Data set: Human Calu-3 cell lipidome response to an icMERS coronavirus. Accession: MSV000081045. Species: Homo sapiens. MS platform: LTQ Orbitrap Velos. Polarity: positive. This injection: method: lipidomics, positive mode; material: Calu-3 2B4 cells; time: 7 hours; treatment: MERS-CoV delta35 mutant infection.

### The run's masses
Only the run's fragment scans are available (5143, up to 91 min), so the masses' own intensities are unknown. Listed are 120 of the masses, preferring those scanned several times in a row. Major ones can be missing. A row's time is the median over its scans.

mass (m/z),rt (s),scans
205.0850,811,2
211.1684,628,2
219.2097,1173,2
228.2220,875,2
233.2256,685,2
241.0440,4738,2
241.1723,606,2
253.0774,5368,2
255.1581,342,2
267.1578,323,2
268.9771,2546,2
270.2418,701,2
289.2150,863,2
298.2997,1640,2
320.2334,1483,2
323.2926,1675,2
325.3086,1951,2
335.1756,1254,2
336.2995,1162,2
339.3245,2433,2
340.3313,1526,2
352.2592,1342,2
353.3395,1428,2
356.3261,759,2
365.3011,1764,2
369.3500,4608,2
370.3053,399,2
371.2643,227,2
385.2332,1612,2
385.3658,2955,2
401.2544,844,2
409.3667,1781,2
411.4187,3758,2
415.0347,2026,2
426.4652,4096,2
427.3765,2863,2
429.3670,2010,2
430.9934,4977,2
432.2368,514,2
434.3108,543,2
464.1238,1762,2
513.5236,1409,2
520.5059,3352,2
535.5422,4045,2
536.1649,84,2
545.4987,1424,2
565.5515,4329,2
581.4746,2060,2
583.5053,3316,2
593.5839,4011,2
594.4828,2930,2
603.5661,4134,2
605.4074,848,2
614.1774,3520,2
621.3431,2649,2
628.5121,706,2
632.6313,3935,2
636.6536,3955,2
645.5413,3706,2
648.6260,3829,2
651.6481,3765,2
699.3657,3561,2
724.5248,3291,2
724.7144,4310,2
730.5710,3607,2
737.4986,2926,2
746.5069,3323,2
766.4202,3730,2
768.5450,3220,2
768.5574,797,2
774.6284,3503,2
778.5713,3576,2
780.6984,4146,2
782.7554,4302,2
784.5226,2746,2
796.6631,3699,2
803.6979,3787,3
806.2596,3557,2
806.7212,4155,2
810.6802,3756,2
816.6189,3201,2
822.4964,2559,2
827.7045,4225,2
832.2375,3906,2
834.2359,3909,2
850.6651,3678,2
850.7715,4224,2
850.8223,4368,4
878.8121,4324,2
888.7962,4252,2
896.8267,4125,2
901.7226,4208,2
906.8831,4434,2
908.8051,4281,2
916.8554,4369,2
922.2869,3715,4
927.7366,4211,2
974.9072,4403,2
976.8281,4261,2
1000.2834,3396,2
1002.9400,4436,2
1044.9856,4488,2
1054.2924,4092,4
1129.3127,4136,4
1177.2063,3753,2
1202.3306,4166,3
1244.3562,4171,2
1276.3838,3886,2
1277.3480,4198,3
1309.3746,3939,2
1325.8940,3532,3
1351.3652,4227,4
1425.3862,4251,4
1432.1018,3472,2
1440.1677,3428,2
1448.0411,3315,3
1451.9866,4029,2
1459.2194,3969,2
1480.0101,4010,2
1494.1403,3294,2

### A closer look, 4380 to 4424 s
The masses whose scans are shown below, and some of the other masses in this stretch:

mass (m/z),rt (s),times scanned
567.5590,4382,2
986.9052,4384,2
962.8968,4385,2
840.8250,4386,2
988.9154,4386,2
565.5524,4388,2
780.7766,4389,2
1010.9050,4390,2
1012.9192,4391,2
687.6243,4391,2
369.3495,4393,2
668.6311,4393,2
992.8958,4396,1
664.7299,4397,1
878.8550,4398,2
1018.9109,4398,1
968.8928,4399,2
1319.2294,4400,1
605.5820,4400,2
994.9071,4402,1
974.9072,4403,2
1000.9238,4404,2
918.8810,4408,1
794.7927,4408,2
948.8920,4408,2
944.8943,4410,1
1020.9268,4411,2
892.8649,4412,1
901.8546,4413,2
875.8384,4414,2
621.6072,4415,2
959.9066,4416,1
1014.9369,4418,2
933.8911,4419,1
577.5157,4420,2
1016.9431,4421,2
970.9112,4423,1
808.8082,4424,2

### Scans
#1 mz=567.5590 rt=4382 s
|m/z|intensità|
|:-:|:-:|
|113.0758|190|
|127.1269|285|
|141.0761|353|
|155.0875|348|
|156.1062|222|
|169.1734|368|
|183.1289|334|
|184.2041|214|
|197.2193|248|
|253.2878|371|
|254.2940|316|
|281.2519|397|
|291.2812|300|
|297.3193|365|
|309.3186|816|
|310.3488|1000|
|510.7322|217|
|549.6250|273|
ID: Ion formula probably C39H71N2+. This scan alone may not settle the call.

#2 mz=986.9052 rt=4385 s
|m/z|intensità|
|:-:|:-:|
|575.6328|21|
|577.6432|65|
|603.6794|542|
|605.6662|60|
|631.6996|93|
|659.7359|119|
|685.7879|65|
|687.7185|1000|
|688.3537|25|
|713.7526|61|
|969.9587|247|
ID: Ion formula probably C63H120NO6+.

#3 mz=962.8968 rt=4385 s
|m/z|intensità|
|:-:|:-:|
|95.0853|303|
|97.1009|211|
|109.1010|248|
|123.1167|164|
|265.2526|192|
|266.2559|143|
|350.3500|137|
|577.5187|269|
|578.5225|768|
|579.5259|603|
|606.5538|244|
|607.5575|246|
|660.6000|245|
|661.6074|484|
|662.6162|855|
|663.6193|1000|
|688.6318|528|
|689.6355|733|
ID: Ion formula probably C61H118NO6+. What was isolated is the M+2 isotope of that ion.

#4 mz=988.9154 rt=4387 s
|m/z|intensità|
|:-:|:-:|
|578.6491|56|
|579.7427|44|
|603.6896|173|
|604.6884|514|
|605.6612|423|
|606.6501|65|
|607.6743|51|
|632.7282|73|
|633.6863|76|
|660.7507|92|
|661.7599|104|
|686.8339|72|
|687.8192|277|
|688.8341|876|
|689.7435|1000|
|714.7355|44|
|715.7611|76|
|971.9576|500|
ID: Ion formula probably C63H120NO6+. Likely class: Glycerolipids. What was isolated is the M+2 isotope of that ion.

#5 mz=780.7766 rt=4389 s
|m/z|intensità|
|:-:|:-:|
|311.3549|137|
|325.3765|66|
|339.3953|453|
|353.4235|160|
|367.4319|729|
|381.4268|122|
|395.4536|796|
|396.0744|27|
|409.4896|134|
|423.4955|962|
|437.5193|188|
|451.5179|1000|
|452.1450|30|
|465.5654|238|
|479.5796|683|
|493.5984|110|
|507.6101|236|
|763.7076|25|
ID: Ion formula probably C50H102NO4+. This scan alone may not settle the call.

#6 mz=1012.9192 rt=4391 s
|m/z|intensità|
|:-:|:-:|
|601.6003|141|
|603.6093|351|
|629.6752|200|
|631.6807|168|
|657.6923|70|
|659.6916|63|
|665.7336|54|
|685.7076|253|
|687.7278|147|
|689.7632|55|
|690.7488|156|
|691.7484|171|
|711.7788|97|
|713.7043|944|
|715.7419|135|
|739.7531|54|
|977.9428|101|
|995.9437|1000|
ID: Composition C65H122NO6+; not identified further. This scan alone may not settle the call.

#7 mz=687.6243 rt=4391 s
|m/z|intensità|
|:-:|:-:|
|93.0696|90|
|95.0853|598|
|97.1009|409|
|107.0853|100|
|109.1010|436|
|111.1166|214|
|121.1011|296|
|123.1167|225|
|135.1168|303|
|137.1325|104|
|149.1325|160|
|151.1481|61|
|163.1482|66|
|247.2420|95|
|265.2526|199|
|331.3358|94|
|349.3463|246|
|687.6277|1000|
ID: Ion formula probably C45H83O4+.
Assigned peaks:
  m/z 93.0696 C7H9+
  m/z 95.0853 C7H11+
  m/z 97.1009 C7H13+
  m/z 107.0853 C8H11+
  m/z 109.1010 C8H13+
  m/z 111.1166 C8H15+
  m/z 121.1011 C9H13+
  m/z 123.1167 C9H15+
  m/z 135.1168 C10H15+
  m/z 137.1325 C10H17+
  m/z 149.1325 C11H17+
  m/z 151.1481 C11H19+
  m/z 163.1482 C12H19+
  m/z 247.2420 C18H31+
  m/z 265.2526 C18H33O+
  m/z 331.3358 C24H43+
  m/z 349.3463 C24H45O+
  m/z 687.6277 C45H83O4+ precursor

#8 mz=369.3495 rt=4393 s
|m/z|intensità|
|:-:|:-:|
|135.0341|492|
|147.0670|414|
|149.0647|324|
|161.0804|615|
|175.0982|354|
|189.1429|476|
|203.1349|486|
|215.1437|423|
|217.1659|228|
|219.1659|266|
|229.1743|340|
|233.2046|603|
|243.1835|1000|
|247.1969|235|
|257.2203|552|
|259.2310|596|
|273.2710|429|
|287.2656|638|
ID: Composition C27H45+; not identified further. This scan alone may not settle the call. Some main peaks are unassigned, so the spectrum may be mixed.

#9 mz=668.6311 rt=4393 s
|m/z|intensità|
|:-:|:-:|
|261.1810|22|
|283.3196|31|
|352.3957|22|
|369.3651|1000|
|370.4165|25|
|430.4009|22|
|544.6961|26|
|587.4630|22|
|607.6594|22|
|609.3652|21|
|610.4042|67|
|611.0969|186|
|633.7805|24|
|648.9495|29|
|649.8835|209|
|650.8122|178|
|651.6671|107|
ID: Composition C45H82NO2+; not identified further. This scan alone may not settle the call.

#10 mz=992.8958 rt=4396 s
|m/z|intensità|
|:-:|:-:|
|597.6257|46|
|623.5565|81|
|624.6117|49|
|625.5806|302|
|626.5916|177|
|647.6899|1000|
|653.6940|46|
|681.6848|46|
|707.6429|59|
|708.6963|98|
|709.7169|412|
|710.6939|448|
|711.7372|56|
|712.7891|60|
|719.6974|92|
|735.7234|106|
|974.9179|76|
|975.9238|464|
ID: Ion formula probably C65H118NO5+. This scan alone may not settle the call.

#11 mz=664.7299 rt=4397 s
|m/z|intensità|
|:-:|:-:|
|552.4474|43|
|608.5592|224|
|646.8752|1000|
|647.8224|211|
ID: Likely inorganic or metal-containing ion.

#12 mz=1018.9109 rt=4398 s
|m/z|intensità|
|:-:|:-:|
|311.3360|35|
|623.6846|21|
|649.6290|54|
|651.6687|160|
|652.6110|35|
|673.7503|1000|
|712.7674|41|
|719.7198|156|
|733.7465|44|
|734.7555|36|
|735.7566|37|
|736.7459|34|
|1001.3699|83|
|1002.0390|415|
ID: Ion formula probably C67H120NO5+. This scan alone may not settle the call.

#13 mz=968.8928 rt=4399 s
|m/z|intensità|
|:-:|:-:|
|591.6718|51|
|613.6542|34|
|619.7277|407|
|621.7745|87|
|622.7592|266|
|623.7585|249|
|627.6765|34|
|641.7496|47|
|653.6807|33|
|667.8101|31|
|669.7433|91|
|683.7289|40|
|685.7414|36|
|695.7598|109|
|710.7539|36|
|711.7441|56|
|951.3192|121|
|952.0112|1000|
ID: Ion formula probably C63H118NO5+. This scan alone may not settle the call.

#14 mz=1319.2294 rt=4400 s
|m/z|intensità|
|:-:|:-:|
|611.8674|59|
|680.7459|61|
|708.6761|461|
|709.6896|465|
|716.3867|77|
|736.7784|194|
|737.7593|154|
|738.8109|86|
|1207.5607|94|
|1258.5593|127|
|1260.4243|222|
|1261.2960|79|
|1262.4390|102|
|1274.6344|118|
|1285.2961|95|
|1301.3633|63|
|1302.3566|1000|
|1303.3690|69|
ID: Ion formula probably C90H160NO4+. This ion alone may not settle the call. Some main peaks are unassigned, so the spectrum may be mixed.

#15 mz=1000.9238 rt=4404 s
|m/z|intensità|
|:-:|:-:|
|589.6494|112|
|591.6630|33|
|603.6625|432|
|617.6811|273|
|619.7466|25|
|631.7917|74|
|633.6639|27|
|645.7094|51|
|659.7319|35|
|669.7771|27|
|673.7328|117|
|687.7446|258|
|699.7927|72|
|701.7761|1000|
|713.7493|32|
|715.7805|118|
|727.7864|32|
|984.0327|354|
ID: Ion formula probably C64H122NO6+.

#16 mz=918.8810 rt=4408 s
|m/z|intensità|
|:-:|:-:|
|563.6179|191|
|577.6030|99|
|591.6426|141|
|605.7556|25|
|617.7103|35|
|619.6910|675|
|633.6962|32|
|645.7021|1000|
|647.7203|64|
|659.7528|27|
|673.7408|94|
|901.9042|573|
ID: Ion formula probably C59H116NO5+. This scan alone may not settle the call.

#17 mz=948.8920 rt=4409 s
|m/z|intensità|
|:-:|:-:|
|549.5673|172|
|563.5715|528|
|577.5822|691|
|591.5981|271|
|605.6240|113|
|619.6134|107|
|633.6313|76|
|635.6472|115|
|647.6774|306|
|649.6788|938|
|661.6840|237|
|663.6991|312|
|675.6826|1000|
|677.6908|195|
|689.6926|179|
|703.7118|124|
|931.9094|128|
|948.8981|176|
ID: Composition C60H118NO6+; not identified further. This scan alone may not settle the call.

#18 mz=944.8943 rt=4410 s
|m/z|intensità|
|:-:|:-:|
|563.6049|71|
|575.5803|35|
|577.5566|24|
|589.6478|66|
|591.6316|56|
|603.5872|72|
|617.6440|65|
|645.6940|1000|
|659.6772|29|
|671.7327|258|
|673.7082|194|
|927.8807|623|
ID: Ion formula probably C61H118NO5+. This scan alone may not settle the call.

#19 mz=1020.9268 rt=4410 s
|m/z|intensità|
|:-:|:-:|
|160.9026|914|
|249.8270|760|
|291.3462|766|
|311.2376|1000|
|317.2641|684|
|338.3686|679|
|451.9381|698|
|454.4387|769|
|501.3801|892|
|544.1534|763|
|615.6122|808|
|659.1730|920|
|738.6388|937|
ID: Ion formula probably C67H122NO5+.

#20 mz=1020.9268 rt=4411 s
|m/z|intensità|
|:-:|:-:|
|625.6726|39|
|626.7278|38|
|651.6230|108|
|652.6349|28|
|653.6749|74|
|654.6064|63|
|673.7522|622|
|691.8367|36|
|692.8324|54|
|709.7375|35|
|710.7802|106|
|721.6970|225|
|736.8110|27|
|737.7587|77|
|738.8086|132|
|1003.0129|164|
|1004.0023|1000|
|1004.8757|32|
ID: Ion formula probably C67H122NO5+. This scan alone may not settle the call.

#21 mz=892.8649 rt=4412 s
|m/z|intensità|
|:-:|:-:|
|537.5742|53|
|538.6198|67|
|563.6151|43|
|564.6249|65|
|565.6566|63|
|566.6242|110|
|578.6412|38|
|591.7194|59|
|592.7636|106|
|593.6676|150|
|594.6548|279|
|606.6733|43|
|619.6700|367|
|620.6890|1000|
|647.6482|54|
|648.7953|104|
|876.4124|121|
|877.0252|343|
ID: Ion formula probably C57H114NO5+.

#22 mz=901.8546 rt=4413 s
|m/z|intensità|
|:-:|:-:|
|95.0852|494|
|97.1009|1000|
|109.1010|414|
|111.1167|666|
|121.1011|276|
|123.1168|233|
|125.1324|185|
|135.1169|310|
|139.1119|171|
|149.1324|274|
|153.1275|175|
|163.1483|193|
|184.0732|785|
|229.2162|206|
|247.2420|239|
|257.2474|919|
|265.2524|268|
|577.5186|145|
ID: Small ions: 163.1483 C12H19+, 153.1275 C10H17O+, 149.1324 C11H17+, 139.1119 C9H15O+, 135.1169 C10H15+, 125.1324 C9H17+, 123.1168 C9H15+, 121.1011 C9H13+, 111.1167 C8H15+, 109.1010 C8H13+, 97.1009 C7H13+, 95.0852 C7H11+.

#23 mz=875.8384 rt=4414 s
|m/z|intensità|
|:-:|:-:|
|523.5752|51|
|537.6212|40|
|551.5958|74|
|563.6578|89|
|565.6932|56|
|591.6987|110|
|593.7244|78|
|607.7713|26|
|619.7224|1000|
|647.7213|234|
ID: Composition C57H111O5+; not identified further. This scan alone may not settle the call.

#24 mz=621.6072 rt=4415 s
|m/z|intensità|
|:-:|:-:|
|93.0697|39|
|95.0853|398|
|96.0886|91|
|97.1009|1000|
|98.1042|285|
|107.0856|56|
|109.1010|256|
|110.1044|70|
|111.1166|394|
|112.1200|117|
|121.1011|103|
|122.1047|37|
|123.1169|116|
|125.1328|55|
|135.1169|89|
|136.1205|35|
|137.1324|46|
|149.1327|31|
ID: Small ions: 135.1169 C10H15+, 125.1328 C9H17+, 123.1169 C9H15+, 121.1011 C9H13+, 111.1166 C8H15+, 109.1010 C8H13+, 107.0856 C8H11+, 97.1009 C7H13+, 95.0853 C7H11+. Ranked ion formulas (unconfirmed): C43H77N2+ 0.09.

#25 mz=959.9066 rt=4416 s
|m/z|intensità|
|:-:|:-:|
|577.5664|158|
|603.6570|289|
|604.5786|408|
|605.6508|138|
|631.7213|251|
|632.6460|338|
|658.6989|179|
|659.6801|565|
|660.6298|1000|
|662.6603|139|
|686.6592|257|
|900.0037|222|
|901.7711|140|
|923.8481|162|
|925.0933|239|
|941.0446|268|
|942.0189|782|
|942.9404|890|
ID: Ion formula probably C61H119N2O5+. This ion alone may not settle the call.

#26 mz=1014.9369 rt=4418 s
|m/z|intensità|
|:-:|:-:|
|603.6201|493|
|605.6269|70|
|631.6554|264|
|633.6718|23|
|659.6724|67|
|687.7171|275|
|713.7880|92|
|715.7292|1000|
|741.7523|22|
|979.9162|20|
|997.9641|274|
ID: Ion formula probably C65H124NO6+. This scan alone may not settle the call.

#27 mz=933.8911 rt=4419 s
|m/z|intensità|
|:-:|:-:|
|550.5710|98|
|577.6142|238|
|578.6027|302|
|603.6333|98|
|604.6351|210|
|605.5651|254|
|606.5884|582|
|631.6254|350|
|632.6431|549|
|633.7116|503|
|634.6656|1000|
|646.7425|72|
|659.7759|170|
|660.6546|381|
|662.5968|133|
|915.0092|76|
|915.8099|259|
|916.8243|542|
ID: Ion formula probably C59H117N2O5+. This scan alone may not settle the call.

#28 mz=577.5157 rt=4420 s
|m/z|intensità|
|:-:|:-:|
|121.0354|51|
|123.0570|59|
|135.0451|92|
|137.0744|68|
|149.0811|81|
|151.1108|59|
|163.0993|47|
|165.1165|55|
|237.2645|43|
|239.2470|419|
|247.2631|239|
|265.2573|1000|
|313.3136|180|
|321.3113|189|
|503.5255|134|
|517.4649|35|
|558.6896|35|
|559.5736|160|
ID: Ion formula probably C37H69O4+. This scan alone may not settle the call. Some main peaks are unassigned, so the spectrum may be mixed.

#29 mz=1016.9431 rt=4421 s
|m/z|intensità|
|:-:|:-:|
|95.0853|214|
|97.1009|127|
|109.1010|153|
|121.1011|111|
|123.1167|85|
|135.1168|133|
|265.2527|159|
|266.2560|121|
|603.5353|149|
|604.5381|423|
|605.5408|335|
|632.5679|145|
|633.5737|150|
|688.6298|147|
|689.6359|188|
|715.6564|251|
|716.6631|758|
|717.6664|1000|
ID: Ion formula probably C65H124NO6+. What was isolated is the M+2 isotope of that ion.

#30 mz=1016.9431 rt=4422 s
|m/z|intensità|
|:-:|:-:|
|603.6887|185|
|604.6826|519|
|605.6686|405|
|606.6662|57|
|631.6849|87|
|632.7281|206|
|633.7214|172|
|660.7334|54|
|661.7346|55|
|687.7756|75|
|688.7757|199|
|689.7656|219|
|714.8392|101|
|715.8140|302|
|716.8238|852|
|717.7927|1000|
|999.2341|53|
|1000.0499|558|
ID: Ion formula probably C65H124NO6+. What was isolated is the M+2 isotope of that ion.

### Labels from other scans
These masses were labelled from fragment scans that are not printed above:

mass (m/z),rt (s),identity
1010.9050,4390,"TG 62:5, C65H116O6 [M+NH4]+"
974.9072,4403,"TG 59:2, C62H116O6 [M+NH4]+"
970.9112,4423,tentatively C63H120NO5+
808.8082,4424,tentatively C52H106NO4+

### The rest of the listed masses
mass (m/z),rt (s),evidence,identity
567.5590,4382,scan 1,tentatively C39H71N2+
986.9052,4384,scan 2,tentatively C63H120NO6+
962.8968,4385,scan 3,perhaps an isotope peak of C61H118NO6+
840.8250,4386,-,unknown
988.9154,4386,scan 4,perhaps an isotope peak of C63H120NO6+
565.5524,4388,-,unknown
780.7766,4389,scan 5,tentatively C50H102NO4+
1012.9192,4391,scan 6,probably C65H122NO6+
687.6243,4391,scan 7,tentatively C45H83O4+
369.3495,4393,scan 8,probably C27H45+ (the spectrum may be mixed)
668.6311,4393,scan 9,probably C45H82NO2+
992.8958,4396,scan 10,tentatively C65H118NO5+
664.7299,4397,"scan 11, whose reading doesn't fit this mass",unknown
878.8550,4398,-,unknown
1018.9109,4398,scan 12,tentatively C67H120NO5+
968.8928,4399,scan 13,tentatively C63H118NO5+
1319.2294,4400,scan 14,tentatively C90H160NO4+ (the spectrum may be mixed)
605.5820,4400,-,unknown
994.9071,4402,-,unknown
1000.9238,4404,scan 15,tentatively C64H122NO6+
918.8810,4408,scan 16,tentatively C59H116NO5+
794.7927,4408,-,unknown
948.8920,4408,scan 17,probably C60H118NO6+
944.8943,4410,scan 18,tentatively C61H118NO5+
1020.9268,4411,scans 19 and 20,tentatively C67H122NO5+
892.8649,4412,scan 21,tentatively C57H114NO5+
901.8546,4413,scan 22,unknown
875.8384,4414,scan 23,probably C57H111O5+
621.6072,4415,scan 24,unknown
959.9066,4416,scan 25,tentatively C61H119N2O5+
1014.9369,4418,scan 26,tentatively C65H124NO6+
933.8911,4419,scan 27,tentatively C59H117N2O5+
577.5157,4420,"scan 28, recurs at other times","tentatively C37H69O4+ (the spectrum may be mixed) (perhaps background, or a peak's tail)"
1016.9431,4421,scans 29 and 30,perhaps an isotope peak of C65H124NO6+